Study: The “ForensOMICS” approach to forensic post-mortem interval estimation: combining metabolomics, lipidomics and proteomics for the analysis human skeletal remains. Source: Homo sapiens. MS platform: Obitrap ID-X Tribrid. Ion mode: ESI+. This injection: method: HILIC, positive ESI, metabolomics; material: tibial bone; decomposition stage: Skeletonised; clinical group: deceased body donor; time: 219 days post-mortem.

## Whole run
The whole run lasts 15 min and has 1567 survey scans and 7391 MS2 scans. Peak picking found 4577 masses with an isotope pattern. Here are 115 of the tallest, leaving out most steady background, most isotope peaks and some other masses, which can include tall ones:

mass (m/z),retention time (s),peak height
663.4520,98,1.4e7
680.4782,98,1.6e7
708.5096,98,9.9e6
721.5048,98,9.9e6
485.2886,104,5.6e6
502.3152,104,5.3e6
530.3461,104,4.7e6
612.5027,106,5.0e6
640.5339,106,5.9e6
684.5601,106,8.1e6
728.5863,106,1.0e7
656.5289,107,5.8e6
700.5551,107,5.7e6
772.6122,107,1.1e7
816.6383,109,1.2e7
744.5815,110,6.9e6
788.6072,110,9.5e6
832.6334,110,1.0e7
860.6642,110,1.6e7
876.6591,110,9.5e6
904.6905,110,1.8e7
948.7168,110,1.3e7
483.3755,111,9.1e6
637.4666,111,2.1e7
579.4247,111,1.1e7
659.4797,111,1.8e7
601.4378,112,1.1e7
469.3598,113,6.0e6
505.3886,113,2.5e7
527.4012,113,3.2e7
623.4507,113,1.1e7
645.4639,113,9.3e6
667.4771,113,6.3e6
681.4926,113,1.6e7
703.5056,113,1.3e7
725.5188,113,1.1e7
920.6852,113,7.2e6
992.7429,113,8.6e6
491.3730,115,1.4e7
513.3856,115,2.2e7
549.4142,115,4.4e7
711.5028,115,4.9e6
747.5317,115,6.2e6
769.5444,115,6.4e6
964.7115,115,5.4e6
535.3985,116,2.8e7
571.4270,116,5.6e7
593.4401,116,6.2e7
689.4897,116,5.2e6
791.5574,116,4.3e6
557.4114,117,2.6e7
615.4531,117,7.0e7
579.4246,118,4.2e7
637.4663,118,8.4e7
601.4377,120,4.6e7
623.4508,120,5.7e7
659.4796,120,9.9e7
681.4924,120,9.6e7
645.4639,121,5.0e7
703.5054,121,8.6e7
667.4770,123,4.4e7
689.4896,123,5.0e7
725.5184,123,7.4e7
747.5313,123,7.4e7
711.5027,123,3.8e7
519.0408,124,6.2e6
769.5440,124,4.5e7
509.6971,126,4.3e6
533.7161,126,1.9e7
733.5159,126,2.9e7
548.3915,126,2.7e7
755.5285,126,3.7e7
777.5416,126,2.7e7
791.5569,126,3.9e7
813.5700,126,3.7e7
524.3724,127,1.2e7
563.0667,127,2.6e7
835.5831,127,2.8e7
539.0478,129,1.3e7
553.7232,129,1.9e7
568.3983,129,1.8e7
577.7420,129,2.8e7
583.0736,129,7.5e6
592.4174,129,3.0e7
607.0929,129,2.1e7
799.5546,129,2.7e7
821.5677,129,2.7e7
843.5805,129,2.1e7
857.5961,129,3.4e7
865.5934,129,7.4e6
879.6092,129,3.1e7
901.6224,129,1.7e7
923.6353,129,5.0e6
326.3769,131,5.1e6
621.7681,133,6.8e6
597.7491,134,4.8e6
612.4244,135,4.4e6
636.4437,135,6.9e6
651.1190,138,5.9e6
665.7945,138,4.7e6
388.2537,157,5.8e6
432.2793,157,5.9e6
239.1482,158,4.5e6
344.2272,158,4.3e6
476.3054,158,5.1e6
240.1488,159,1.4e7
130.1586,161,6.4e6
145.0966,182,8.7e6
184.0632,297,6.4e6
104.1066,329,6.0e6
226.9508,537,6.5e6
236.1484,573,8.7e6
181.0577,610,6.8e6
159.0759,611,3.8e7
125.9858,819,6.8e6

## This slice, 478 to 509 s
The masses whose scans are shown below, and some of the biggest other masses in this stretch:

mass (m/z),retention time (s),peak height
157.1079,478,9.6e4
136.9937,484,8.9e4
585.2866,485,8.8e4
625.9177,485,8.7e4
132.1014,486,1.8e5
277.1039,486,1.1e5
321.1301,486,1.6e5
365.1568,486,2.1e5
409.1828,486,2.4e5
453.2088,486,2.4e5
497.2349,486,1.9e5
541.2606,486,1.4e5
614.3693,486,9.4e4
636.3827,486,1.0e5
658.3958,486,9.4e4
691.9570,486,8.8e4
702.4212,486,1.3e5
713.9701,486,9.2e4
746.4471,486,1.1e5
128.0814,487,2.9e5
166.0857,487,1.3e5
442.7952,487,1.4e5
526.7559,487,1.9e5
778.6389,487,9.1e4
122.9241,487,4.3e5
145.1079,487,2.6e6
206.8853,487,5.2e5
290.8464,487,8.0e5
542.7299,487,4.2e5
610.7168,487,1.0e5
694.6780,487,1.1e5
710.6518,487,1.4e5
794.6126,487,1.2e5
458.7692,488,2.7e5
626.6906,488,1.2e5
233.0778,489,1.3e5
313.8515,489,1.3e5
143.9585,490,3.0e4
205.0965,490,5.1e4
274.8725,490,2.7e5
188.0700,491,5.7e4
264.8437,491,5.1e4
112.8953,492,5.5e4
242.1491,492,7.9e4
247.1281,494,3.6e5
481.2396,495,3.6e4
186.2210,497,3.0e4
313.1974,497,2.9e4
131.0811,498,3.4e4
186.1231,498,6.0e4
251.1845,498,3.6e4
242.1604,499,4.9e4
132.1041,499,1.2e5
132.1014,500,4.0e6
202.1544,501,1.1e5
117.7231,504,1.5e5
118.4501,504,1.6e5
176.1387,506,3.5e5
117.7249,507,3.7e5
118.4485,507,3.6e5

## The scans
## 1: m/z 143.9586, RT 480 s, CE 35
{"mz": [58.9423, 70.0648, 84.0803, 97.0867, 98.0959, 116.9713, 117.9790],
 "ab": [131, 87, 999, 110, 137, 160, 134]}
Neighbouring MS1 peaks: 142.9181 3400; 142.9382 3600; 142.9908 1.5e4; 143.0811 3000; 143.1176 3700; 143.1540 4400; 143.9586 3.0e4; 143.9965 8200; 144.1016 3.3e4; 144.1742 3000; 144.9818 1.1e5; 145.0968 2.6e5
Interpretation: Likely inorganic or metal-containing ion. This scan alone may not settle the call. The spectrum may be mixed.

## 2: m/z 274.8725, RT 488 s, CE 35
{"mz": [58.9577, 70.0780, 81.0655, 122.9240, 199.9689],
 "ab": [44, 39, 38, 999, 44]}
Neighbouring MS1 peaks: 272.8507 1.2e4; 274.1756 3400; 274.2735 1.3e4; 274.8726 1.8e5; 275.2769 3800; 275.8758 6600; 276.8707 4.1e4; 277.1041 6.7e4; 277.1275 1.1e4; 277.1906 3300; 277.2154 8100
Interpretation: Likely inorganic or metal-containing ion.

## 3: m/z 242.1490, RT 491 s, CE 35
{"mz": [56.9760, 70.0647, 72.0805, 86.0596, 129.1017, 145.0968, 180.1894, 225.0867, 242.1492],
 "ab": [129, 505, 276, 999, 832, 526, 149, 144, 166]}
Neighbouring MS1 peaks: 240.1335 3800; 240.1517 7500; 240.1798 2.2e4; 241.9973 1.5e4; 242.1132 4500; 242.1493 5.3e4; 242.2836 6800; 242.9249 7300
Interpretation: Best ion formula, uncertain: C11H20N3O3+. This scan alone may not settle the call.
Fragment ions:
- m/z 242.1492 C11H20N3O3+ precursor
- m/z 145.0968 C6H13N2O2+ (loss of C5H7NO)
- m/z 129.1017 C6H13N2O+
- m/z 86.0596 C4H8NO+
- m/z 72.0805 C4H10N+
- m/z 70.0647 C4H8N+

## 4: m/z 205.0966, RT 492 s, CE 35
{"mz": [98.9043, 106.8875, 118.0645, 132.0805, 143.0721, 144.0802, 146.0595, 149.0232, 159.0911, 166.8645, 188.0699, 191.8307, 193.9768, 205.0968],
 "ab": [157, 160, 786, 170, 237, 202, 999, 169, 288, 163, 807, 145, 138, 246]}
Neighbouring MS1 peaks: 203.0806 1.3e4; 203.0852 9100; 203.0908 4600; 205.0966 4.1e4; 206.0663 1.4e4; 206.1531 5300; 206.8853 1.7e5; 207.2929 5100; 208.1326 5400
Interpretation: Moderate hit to Tryptophan, NC(Cc1c[nH]c2ccccc12)C(=O)O; C11H12N2O2 as [M+H]+. The formula is firmer than the structure. Class: Organoheterocyclic compounds > Indoles and derivatives.
Fragment ions:
- m/z 205.0968 C11H13N2O2+ precursor
- m/z 188.0699 C11H10NO2+ (loss of NH3)
- m/z 159.0911 C10H11N2+ (loss of CH2O2)
- m/z 146.0595 C9H8NO+ (loss of C2H5NO)
- m/z 144.0802 C10H10N+ (loss of CH3NO2)
- m/z 143.0721 C10H9N+•
- m/z 132.0805 C9H10N+ (loss of C2H3NO2)
- m/z 118.0645 C8H8N+ (loss of C3H5NO2)

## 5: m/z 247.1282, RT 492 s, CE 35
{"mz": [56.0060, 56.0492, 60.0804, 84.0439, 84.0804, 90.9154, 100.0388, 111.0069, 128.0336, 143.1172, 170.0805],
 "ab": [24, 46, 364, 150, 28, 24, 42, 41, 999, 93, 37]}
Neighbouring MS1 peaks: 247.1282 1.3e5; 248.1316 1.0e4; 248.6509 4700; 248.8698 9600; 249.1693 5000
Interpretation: Best ion formula, uncertain: C10H19N2O5+.
Fragment ions:
- m/z 143.1172 C7H15N2O+
- m/z 128.0336 C5H6NO3+
- m/z 111.0069 C5H3O3+
- m/z 100.0388 C4H6NO2+
- m/z 84.0439 C4H6NO+
- m/z 60.0804 C3H10N+
- m/z 56.0492 C3H6N+

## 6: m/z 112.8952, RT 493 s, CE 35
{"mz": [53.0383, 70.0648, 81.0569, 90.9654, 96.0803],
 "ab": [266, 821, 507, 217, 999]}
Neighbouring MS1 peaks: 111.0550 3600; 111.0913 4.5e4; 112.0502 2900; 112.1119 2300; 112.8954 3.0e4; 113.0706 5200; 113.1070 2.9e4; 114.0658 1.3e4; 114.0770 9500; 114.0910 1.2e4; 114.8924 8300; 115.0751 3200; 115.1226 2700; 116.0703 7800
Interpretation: No confident match or formula. The spectrum may be mixed.

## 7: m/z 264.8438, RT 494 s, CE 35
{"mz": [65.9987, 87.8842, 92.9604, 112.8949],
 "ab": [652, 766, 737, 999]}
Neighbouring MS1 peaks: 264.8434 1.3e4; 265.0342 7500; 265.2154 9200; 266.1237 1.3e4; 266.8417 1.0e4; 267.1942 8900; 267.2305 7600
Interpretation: Likely inorganic or metal-containing ion. The spectrum may be mixed.

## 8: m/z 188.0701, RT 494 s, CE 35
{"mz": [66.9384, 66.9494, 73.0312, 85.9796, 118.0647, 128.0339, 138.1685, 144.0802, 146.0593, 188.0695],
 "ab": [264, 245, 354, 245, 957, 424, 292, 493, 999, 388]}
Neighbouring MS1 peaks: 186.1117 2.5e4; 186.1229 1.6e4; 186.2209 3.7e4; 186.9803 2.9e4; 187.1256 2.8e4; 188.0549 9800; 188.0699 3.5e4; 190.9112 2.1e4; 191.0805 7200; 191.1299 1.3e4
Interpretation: Ion formula C11H10NO2+; adduct and structure open.
Fragment ions:
- m/z 188.0695 C11H10NO2+ precursor
- m/z 146.0593 C9H8NO+ (loss of C2H2O)
- m/z 144.0802 C10H10N+ (loss of CO2)
- m/z 118.0647 C8H8N+ (loss of C3H2O2)

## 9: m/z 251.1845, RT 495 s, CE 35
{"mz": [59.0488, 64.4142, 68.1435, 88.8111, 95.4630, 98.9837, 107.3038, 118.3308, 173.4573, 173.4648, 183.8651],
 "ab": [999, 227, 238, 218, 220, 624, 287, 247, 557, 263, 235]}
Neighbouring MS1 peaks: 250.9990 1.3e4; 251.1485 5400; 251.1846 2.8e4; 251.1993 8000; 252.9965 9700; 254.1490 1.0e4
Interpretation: Best ion formula, uncertain: C12H27O5+. Much of the strong signal is not assigned to this ion.

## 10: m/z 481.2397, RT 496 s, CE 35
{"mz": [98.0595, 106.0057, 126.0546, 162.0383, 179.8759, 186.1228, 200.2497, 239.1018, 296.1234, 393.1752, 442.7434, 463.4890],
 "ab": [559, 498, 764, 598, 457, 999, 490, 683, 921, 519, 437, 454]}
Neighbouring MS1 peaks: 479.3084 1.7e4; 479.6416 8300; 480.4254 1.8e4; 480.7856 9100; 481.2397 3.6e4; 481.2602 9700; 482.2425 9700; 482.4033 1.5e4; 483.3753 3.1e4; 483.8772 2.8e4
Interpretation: Likely formula C21H32N6O7 ([M+H]+, ion C21H33N6O7+). This scan alone may not settle the call.
Fragment ions:
- m/z 393.1752 C18H25N4O6+ (loss of C3H8N2O)
- m/z 296.1234 C13H18N3O5+
- m/z 186.1228 C8H16N3O2+
- m/z 162.0383 C5H8NO5+
- m/z 126.0546 C6H8NO2+
- m/z 98.0595 C5H8NO+
Ranked candidates for C21H32N6O7 [M+H]+:
- 0.18 CC(NC(=O)C1CCCN1C(=O)CNC(=O)C1CC(O)CN1C(=O)C1CCCN1C=O)C(N)=O (in silico)
- 0.82 other

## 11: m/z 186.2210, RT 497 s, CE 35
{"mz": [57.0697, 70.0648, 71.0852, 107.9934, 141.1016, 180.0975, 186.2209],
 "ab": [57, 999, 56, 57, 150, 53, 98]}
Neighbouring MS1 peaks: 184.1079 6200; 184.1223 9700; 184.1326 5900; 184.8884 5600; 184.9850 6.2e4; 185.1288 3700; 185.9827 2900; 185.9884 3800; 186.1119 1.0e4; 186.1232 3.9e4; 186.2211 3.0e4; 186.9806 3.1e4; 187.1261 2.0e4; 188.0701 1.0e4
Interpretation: Ion formula C12H28N+; adduct and structure open. The spectrum may be mixed.

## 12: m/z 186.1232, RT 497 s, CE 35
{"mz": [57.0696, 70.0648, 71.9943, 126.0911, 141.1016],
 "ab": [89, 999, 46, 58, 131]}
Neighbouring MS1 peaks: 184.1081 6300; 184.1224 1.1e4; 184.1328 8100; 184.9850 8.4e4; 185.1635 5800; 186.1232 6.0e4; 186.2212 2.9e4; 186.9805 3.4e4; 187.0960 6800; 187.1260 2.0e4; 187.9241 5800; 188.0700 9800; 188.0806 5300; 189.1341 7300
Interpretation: Precursor loses CH3NO to 141.1016.

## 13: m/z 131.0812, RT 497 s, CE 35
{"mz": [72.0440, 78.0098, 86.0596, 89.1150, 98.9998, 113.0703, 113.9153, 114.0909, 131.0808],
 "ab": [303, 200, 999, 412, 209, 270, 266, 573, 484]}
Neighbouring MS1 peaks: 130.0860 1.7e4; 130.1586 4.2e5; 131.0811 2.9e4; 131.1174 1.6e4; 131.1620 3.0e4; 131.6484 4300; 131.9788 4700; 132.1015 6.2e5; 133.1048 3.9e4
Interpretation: Best ion formula, uncertain: C5H11N2O2+. The spectrum may be mixed.

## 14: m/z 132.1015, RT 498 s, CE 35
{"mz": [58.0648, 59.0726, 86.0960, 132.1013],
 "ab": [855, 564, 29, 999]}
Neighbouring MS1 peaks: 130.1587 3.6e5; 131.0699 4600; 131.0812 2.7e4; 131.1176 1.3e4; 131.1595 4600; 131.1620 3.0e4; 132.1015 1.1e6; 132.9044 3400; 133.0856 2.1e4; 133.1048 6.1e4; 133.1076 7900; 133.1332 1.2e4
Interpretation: Ion formula C6H14NO2+; adduct and structure open.
Fragment ions:
- m/z 132.1013 C6H14NO2+ precursor
- m/z 58.0648 C3H8N+ (loss of C3H6O2)
Ranked candidates for C6H13NO2 [M+H]+:
- 0.27 Alanine betaine, CC(C(=O)[O-])[N+](C)(C)C
- 0.73 other

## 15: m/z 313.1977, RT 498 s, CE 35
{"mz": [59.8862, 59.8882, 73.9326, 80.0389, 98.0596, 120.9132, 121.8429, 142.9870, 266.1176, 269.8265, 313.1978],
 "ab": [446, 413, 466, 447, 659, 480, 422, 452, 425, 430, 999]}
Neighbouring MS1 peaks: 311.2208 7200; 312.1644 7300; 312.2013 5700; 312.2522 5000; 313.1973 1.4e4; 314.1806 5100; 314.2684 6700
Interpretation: Best ion formula, uncertain: C13H25N6O3+. This scan alone may not settle the call. Much of the strong signal is not assigned to this ion.

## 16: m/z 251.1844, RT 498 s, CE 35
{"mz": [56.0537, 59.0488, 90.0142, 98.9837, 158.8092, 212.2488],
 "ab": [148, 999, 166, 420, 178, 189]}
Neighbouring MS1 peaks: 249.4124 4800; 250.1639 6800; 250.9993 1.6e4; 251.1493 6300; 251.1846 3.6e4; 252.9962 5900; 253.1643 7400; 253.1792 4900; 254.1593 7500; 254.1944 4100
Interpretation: Best ion formula, uncertain: C12H27O5+. This scan alone may not settle the call. Much of the strong signal is not assigned to this ion.

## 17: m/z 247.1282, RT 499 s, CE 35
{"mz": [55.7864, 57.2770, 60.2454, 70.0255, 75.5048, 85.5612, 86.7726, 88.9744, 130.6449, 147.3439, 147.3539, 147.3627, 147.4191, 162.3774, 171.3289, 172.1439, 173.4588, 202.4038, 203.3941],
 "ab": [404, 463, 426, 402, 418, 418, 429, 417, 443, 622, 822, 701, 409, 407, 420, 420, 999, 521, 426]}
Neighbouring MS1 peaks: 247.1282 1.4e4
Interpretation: Best ion formula, uncertain: C10H19N2O5+. This scan alone may not settle the call. Much of the strong signal is not assigned to this ion.

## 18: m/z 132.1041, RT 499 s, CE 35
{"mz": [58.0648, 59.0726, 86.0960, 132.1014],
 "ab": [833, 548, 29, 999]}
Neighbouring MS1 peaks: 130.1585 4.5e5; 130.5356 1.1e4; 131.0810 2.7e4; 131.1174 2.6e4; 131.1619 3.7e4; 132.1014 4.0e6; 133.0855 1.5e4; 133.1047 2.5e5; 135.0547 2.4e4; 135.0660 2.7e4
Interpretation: Likely formula C6H13NO2 ([M+H]+, ion C6H14NO2+).
Fragment ions:
- m/z 132.1014 C6H14NO2+ precursor
- m/z 58.0648 C3H8N+ (loss of C3H6O2)

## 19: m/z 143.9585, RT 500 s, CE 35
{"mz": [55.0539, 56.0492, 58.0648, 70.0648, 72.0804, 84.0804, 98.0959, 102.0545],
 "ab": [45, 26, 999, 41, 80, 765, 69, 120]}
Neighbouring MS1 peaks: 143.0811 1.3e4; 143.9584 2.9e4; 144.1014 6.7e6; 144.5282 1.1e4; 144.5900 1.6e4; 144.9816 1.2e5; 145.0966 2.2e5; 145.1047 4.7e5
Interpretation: Unassigned. The spectrum may be mixed.

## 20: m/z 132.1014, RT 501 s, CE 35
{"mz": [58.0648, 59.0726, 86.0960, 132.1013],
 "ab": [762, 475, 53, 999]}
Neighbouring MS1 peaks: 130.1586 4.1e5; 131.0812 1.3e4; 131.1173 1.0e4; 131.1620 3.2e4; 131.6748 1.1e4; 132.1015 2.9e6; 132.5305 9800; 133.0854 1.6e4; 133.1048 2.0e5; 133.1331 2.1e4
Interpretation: Ion formula C6H14NO2+; adduct and structure open.
Fragment ions:
- m/z 132.1013 C6H14NO2+ precursor
- m/z 86.0960 C5H12N+ (loss of CH2O2)
- m/z 58.0648 C3H8N+ (loss of C3H6O2)
Ranked candidates for C6H13NO2 [M+H]+:
- 0.27 Alanine betaine, CC(C(=O)[O-])[N+](C)(C)C
- 0.73 other

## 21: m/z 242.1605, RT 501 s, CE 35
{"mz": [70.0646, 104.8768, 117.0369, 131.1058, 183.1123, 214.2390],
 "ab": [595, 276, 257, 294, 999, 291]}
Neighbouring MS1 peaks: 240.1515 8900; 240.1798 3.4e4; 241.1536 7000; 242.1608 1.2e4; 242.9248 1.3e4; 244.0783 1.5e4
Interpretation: Likely formula C10H19N5O2 ([M+H]+, ion C10H20N5O2+). This scan alone may not settle the call.
Fragment ions:
- m/z 183.1123 C9H15N2O2+ (loss of CH5N3)
- m/z 131.1058 C7H15O2+
- m/z 70.0646 C4H8N+
Ranked candidates for C10H19N5O2 [M+H]+:
- 0.14 NC(=O)C1CCCN1C(=O)CCCN=C(N)N (in silico)
- 0.04 NC(N)=NCCCC(=O)NC(=O)C1CCCN1 (in silico)
- 0.82 other

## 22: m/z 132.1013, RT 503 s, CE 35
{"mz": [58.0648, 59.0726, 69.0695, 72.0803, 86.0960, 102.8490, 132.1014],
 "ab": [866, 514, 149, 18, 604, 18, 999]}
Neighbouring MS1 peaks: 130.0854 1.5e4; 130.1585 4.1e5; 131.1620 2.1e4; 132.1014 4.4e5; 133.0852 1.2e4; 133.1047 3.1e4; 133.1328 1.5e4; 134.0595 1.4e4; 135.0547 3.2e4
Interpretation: Ion formula C6H14NO2+; adduct and structure open.
Fragment ions:
- m/z 132.1014 C6H14NO2+ precursor
- m/z 86.0960 C5H12N+ (loss of CH2O2)
- m/z 69.0695 C5H9+ (loss of CH5NO2)
- m/z 58.0648 C3H8N+ (loss of C3H6O2)
Ranked candidates for C6H13NO2 [M+H]+:
- 0.27 Alanine betaine, CC(C(=O)[O-])[N+](C)(C)C
- 0.73 other

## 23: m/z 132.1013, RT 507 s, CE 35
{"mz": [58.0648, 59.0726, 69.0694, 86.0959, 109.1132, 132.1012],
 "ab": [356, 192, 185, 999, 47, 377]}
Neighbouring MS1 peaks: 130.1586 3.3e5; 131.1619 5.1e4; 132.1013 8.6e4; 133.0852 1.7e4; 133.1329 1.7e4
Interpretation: Likely formula C6H13NO2 ([M+H]+, ion C6H14NO2+).
Fragment ions:
- m/z 132.1012 C6H14NO2+ precursor
- m/z 86.0959 C5H12N+ (loss of CH2O2)
- m/z 69.0694 C5H9+ (loss of CH5NO2)
- m/z 58.0648 C3H8N+ (loss of C3H6O2)
Ranked candidates for C6H13NO2 [M+H]+:
- 0.25 Alanine betaine, CC(C(=O)[O-])[N+](C)(C)C
- 0.06 Leucine, CC(C)CC(N)C(=O)O
- 0.06 Isoleucine, CCC(C)C(N)C(=O)O
- 0.63 other

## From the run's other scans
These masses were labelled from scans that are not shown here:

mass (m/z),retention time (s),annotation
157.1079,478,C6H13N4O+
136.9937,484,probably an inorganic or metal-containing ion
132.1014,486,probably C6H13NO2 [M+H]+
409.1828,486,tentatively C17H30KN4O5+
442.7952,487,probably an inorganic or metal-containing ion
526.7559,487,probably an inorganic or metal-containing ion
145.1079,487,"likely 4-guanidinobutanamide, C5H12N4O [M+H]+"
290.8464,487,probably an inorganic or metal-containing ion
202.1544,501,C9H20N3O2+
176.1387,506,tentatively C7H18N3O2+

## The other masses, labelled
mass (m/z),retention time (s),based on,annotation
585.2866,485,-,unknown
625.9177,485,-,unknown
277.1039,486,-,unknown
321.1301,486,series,"probably an ethoxylated polymer, one of a series 44.026 Da apart in neutral mass"
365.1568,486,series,"probably an ethoxylated polymer, one of a series 44.026 Da apart in neutral mass"
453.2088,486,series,"probably an ethoxylated polymer, one of a series 44.026 Da apart in neutral mass"
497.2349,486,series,"probably an ethoxylated polymer, one of a series 44.026 Da apart in neutral mass"
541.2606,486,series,"probably an ethoxylated polymer, one of a series 44.026 Da apart in neutral mass"
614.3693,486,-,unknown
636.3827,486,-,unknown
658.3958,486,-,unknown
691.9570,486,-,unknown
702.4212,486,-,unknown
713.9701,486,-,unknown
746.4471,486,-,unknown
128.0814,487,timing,probably [M+H-NH3]+ of the molecule that gives 145.1079 (likely 4-guanidinobutanamide)
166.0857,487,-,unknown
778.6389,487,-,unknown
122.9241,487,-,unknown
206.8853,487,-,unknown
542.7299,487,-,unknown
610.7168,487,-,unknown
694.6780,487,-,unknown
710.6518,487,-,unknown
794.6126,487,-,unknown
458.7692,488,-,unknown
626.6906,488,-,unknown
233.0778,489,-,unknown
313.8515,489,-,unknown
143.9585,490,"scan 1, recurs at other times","probably an inorganic or metal-containing ion (perhaps background, or a peak's tail)"
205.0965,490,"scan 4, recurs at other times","tentatively Tryptophan or an isomer, C11H12N2O2 [M+H]+ (perhaps background, or a peak's tail)"
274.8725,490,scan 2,probably an inorganic or metal-containing ion
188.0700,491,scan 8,C11H10NO2+
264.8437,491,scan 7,probably an inorganic or metal-containing ion
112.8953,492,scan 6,unknown
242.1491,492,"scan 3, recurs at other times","tentatively C11H20N3O3+ (perhaps background, or a peak's tail)"
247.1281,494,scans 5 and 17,tentatively C10H19N2O5+
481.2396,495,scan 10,probably C21H32N6O7 [M+H]+
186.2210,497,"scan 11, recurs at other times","probably C12H28N+ (the spectrum may be mixed) (perhaps background, or a peak's tail)"
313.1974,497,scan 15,tentatively C13H25N6O3+ (the spectrum may be mixed)
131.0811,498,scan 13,tentatively C5H11N2O2+ (the spectrum may be mixed)
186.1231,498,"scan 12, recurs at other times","unknown (perhaps background, or a peak's tail)"
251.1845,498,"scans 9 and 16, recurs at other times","tentatively C12H27O5+ (the spectrum may be mixed) (perhaps background, or a peak's tail)"
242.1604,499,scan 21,probably C10H19N5O2 [M+H]+
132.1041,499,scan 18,probably C6H13NO2 [M+H]+
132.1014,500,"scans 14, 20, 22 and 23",probably C6H13NO2 [M+H]+
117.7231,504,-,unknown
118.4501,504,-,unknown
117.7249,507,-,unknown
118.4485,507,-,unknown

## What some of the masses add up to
- At 487 s, 2 masses probably come from one molecule, likely 4-guanidinobutanamide (C5H12N4O): 145.1079 [M+H]+ and 128.0814 [M+H-NH3]+.